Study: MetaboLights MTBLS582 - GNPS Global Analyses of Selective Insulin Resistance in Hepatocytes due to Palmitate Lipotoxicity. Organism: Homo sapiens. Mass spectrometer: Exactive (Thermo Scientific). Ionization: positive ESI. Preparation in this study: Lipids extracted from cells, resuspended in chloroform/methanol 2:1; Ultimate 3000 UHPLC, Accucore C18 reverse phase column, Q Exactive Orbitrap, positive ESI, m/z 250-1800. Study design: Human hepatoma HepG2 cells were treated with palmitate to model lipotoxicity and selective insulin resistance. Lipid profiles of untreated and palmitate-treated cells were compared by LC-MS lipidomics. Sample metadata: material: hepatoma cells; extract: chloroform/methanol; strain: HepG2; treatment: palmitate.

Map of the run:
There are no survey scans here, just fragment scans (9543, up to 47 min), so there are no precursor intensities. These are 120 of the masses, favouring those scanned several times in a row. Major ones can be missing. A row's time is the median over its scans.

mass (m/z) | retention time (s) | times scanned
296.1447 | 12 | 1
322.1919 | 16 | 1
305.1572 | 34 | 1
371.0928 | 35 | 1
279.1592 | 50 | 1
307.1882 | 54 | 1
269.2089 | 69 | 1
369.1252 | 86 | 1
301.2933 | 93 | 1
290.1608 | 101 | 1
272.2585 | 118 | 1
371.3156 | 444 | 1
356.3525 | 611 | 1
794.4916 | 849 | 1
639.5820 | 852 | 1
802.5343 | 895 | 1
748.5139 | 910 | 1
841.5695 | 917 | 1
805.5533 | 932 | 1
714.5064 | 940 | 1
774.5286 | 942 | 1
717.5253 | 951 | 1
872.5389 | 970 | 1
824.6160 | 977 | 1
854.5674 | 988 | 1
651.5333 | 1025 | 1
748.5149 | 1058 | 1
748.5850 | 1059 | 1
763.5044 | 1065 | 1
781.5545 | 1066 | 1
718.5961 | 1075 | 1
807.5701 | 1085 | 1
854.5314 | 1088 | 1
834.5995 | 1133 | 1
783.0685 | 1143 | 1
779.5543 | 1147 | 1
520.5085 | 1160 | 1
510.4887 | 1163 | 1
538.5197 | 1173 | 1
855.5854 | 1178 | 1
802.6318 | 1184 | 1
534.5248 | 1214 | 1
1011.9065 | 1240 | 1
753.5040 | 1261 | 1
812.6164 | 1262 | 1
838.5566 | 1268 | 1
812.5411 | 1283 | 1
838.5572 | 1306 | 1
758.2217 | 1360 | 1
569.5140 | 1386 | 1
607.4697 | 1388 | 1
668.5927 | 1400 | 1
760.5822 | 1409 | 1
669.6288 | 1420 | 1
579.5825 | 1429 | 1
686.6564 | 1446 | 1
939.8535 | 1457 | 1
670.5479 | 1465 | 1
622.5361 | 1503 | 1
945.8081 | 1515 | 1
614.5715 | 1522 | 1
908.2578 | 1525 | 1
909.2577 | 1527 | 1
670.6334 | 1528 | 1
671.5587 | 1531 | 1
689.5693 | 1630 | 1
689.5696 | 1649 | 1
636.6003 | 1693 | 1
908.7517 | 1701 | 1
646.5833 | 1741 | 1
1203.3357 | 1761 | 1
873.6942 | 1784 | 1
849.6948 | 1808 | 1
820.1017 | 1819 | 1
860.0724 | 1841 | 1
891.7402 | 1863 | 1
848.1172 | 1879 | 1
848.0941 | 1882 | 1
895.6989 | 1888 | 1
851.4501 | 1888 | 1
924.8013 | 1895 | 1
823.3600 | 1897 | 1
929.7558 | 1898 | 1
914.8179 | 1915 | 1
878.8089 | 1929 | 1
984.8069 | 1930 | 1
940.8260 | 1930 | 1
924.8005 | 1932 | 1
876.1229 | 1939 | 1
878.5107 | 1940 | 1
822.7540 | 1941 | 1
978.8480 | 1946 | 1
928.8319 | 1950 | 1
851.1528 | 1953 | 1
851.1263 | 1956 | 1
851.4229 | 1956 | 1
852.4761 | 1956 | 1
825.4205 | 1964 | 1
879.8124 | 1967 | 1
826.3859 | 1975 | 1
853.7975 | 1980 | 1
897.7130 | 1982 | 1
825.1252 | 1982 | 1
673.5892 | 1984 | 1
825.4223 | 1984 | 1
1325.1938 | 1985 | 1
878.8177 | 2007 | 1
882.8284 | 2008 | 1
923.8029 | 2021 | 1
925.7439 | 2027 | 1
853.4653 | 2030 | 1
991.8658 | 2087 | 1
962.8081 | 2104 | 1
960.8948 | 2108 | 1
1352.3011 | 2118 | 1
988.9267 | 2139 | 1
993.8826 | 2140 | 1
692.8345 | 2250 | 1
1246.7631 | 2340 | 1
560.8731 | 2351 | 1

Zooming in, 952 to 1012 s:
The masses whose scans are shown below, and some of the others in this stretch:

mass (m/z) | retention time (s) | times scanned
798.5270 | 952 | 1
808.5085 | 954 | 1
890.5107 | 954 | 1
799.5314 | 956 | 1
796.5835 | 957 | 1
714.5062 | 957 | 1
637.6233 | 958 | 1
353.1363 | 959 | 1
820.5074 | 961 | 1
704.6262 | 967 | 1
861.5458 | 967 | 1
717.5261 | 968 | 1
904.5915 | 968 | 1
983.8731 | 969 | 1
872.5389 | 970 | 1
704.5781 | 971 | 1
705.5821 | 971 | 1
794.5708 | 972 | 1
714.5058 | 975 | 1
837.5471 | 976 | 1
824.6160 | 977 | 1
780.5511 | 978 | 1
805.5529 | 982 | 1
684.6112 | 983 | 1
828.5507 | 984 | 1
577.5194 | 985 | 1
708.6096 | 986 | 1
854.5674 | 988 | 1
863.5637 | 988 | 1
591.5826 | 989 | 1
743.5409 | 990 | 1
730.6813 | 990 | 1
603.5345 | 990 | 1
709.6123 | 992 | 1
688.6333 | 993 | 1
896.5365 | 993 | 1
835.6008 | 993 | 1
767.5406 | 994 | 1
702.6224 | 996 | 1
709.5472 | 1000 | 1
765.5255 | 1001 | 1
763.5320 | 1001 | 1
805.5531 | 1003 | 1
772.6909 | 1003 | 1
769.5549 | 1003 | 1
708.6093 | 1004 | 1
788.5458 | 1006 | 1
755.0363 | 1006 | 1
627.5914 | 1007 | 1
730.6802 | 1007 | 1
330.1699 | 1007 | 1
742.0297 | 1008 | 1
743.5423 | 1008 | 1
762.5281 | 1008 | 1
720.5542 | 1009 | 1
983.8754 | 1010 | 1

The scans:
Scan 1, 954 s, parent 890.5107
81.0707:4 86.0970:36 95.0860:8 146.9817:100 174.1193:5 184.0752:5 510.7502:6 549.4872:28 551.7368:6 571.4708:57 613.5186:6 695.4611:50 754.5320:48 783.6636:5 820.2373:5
Fragments with one fitting formula: 95.0860 C7H11+, 86.0970 C5H12N+.

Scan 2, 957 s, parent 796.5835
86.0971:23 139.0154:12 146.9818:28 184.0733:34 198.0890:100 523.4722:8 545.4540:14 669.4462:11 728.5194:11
Best ion formula, uncertain: C45H83NO8P+.
Peak assignments:
  728.5194: C44H73O6P+•
  198.0890: C6H17NO4P+
  184.0733: C5H15NO4P+
  139.0154: C3H8O4P+
  86.0971: C5H12N+

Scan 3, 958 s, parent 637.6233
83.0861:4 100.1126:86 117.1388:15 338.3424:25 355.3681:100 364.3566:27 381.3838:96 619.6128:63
C40H81N2O3+; most likely C40H80N2O3 as [M+H]+. No structure assigned.

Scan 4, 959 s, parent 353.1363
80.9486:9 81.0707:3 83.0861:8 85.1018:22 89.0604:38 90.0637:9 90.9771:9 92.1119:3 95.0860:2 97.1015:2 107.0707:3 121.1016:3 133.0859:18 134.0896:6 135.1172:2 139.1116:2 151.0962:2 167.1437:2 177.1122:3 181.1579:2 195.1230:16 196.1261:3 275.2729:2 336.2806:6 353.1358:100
Fragments with one fitting formula: 135.1172 C10H15+, 121.1016 C9H13+, 107.0707 C4H11O3+, 97.1015 C7H13+, 89.0604 C4H9O2+, 85.1018 C6H13+, 83.0861 C6H11+, 81.0707 C6H9+.

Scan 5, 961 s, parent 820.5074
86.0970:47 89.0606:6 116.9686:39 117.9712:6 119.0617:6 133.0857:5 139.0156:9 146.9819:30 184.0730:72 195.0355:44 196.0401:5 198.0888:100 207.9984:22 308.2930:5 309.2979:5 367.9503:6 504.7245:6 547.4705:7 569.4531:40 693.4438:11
Fragments with one fitting formula: 89.0606 C4H9O2+, 86.0970 C5H12N+.

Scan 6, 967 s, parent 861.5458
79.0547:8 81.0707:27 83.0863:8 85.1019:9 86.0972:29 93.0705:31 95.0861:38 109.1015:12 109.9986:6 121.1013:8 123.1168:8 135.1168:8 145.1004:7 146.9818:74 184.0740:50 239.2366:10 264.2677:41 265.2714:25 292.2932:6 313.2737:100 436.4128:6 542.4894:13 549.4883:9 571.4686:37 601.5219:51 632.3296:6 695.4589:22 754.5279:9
Fragments with one fitting formula: 123.1168 C9H15+, 121.1013 C9H13+, 109.1015 C8H13+, 95.0861 C7H11+, 93.0705 C7H9+, 86.0972 C5H12N+, 85.1019 C6H13+, 83.0863 C6H11+, 81.0707 C6H9+, 79.0547 C6H7+.

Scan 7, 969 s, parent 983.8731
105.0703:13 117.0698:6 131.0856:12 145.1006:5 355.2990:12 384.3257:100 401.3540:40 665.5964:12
Fragments with one fitting formula: 131.0856 C10H11+, 105.0703 C8H9+.

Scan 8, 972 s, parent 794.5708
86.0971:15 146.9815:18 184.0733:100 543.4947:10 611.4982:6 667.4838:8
C45H81NO8P+; most likely C45H80NO8P as [M+H]+. No structure assigned. Class: Glycerophospholipids.
Peak assignments:
  184.0733: C5H15NO4P+
  86.0971: C5H12N+

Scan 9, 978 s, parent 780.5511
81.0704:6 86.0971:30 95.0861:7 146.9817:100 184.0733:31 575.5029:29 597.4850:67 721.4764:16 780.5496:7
C42H80NNaO8P+; most likely C42H80NO8P as [M+Na]+. No structure assigned. Class: Glycerophospholipids.
Peak assignments:
  780.5496: C42H80NNaO8P+ (precursor)
  575.5029: C35H68NaO4+
  146.9817: C2H5NaO4P+
  95.0861: C7H11+
  86.0971: C5H12N+
  81.0704: C6H9+

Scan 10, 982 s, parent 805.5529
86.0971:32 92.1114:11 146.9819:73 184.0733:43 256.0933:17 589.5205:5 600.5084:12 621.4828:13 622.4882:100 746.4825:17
Likely the lipid PC 36:4 (C44H80NO8P, [M+Na]+). What was isolated is the M+1 isotope of that ion.

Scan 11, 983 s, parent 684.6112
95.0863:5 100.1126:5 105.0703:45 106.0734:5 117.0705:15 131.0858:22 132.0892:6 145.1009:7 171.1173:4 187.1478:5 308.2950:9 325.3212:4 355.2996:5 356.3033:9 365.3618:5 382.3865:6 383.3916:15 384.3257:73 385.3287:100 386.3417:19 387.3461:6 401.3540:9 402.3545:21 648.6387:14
Neutral losses: HCl to 648.6387. Fragments with one fitting formula: 131.0858 C10H11+, 117.0705 C9H9+, 105.0703 C8H9+, 100.1126 C6H14N+.

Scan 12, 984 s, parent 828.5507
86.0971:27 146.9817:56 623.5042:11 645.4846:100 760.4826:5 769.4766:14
C46H80NNaO8P+; most likely C46H80NO8P as [M+Na]+. No structure assigned. Class: Glycerophospholipids.
Peak assignments:
  146.9817: C2H5NaO4P+
  86.0971: C5H12N+

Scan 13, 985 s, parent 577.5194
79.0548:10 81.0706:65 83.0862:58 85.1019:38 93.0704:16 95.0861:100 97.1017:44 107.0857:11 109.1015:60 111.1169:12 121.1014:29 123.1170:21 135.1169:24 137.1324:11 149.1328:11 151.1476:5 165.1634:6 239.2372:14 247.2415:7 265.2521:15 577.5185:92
The ion is C37H69O4+. Class: Glycerolipids.
Peak assignments:
  577.5185: C37H69O4+ (precursor)
  239.2372: C16H31O+
  149.1328: C11H17+
  137.1324: C10H17+
  135.1169: C10H15+
  123.1170: C9H15+
  121.1014: C9H13+
  111.1169: C8H15+
  109.1015: C8H13+
  107.0857: C8H11+
  97.1017: C7H13+
  95.0861: C7H11+
  93.0704: C7H9+
  85.1019: C6H13+
  83.0862: C6H11+
  81.0706: C6H9+
  79.0548: C6H7+

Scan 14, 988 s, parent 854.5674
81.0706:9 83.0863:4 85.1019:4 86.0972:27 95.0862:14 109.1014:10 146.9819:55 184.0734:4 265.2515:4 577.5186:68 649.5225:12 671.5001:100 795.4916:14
C48H82NNaO8P+; most likely C48H82NO8P as [M+Na]+. No structure assigned. Class: Glycerophospholipids.
Peak assignments:
  649.5225: C43H69O4+
  577.5186: C35H70NaO4+
  265.2515: C16H34NaO+
  146.9819: C2H5NaO4P+
  109.1014: C8H13+
  95.0862: C7H11+
  86.0972: C5H12N+
  85.1019: C6H13+
  83.0863: C6H11+
  81.0706: C6H9+

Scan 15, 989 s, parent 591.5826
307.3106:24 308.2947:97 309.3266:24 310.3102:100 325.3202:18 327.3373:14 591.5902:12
C38H75N2O2+; most likely C38H74N2O2 as [M+H]+. No structure assigned.

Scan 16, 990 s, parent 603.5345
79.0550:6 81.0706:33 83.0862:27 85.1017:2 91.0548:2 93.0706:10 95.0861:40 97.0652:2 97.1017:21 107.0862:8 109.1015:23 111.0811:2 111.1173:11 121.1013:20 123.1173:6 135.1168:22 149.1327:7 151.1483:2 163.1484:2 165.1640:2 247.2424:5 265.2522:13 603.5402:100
The ion is C39H71O4+. Class: Glycerolipids.
Peak assignments:
  603.5402: C39H71O4+ (precursor)
  247.2424: C18H31+
  165.1640: C12H21+
  163.1484: C12H19+
  151.1483: C11H19+
  149.1327: C11H17+
  135.1168: C10H15+
  123.1173: C9H15+
  121.1013: C9H13+
  111.1173: C8H15+
  111.0811: C7H11O+
  109.1015: C8H13+
  107.0862: C8H11+
  97.1017: C7H13+
  97.0652: C6H9O+
  95.0861: C7H11+
  93.0706: C7H9+
  91.0548: C7H7+
  85.1017: C6H13+
  83.0862: C6H11+
  81.0706: C6H9+
  79.0550: C6H7+

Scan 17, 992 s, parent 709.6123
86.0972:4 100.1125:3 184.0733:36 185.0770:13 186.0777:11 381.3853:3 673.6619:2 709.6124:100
Fragments with one fitting formula: 100.1125 C6H14N+, 86.0972 C5H12N+.

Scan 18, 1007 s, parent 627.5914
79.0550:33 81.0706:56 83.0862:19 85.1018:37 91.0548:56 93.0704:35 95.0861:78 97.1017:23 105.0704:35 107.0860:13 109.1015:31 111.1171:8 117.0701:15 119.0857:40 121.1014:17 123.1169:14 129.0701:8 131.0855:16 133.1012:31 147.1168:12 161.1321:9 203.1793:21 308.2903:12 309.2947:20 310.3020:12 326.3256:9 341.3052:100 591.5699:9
Fragments with one fitting formula: 129.0701 C10H9+, 123.1169 C9H15+, 121.1014 C9H13+, 119.0857 C9H11+, 117.0701 C9H9+, 111.1171 C8H15+, 109.1015 C8H13+, 107.0860 C8H11+, 105.0704 C8H9+, 97.1017 C7H13+, 95.0861 C7H11+, 93.0704 C7H9+, 91.0548 C7H7+, 85.1018 C6H13+, 83.0862 C6H11+, 81.0706 C6H9+, 79.0550 C6H7+.

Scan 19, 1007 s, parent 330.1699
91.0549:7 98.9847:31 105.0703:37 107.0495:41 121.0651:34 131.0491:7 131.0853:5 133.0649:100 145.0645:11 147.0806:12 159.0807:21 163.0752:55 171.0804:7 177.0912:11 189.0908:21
[M+NH4]+ of C19H20O4; a weak lead is c1cc(OCC2CO2)ccc1Cc1ccc(OCC2CO2)cc1 or something close to it. Class: Benzene and substituted derivatives.
Peak assignments:
  177.0912: C11H13O2+
  171.0804: C12H11O+
  163.0752: C10H11O2+
  159.0807: C11H11O+
  147.0806: C10H11O+
  145.0645: C10H9O+
  133.0649: C9H9O+
  131.0853: C10H11+
  131.0491: C9H7O+
  121.0651: C8H9O+
  107.0495: C7H7O+
  105.0703: C8H9+
  91.0549: C7H7+
Ranked candidates for C19H20O4 [M+NH4]+:
  c1cc(OCC2CO2)ccc1Cc1ccc(OCC2CO2)cc1 (0.15)
  c1ccc(OCC2CO2)c(Cc2ccccc2OCC2CO2)c1 (0.12)
  c1ccc(OCC2CO2)c(Cc2ccc(OCC3CO3)cc2)c1 (0.07)
  other (0.66)

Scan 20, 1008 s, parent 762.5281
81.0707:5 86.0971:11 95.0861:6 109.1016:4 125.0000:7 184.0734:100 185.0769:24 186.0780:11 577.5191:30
[M+H]+ of PS 34:1, C40H76NO10P.
Peak assignments:
  184.0734: C5H15NO4P+
  125.0000: C2H6O4P+
  109.1016: C8H13+
  95.0861: C7H11+
  86.0971: C5H12N+
  81.0707: C6H9+

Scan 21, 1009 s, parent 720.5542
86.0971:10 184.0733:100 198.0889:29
phosphatidylcholine; PC 31:0; C39H78NO8P; [M+H]+.
Peak assignments:
  198.0889: C6H17NO4P+
  184.0733: C5H15NO4P+
  86.0971: C5H12N+

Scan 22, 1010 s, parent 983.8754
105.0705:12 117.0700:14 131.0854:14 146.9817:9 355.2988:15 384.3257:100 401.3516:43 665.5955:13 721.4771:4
Fragments with one fitting formula: 117.0700 C9H9+, 105.0705 C8H9+.

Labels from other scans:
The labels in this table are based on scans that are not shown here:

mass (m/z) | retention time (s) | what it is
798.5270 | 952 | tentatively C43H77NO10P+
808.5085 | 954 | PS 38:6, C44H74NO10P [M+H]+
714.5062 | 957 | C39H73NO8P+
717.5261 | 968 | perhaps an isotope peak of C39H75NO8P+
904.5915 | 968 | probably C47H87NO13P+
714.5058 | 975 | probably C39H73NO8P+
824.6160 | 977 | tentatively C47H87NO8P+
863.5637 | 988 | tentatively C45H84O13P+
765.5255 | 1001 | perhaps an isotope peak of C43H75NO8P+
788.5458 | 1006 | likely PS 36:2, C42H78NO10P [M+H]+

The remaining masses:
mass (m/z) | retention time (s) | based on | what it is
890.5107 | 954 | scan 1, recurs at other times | unassigned (perhaps background, or a peak's tail)
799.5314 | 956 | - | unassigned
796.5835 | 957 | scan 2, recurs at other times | tentatively C45H83NO8P+ (perhaps background, or a peak's tail)
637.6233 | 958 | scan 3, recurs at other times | probably C40H80N2O3 [M+H]+ (perhaps background, or a peak's tail)
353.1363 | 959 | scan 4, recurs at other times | unassigned (perhaps background, or a peak's tail)
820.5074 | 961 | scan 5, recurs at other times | unassigned (perhaps background, or a peak's tail)
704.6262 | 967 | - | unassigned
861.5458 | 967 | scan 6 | unassigned
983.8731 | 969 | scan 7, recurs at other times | unassigned (perhaps background, or a peak's tail)
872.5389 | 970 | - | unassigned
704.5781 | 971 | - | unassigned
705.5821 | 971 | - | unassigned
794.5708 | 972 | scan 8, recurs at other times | probably C45H80NO8P [M+H]+ (perhaps background, or a peak's tail)
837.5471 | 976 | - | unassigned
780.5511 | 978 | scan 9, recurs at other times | probably C42H80NO8P [M+Na]+ (perhaps background, or a peak's tail)
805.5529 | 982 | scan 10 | perhaps an isotope peak of C44H80NNaO8P+
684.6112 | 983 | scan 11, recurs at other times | unassigned (perhaps background, or a peak's tail)
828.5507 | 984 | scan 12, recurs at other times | probably C46H80NO8P [M+Na]+ (perhaps background, or a peak's tail)
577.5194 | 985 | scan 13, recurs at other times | C37H69O4+ (perhaps background, or a peak's tail)
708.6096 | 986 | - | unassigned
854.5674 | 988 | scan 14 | probably C48H82NO8P [M+Na]+
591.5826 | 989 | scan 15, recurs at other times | probably C38H74N2O2 [M+H]+ (perhaps background, or a peak's tail)
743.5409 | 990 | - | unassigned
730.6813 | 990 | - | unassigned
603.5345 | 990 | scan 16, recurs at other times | C39H71O4+ (perhaps background, or a peak's tail)
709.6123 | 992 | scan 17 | unassigned
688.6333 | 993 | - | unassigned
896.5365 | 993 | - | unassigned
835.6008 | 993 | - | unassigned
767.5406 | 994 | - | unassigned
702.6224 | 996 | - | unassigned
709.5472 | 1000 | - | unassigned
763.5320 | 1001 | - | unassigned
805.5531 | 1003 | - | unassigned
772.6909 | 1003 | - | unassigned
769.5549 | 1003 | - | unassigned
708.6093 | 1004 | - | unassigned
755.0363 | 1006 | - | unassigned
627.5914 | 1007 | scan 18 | unassigned
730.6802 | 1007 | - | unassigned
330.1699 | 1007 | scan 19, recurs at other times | tentatively c1cc(OCC2CO2)ccc1Cc1ccc(OCC2CO2)cc1 or an isomer, C19H20O4 [M+NH4]+, usually a lab contaminant (perhaps background, or a peak's tail)
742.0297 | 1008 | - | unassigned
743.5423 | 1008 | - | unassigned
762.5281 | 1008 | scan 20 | PS 34:1, C40H76NO10P [M+H]+
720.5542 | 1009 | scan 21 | PC 31:0, C39H78NO8P [M+H]+
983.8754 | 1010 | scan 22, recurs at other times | unassigned (perhaps background, or a peak's tail)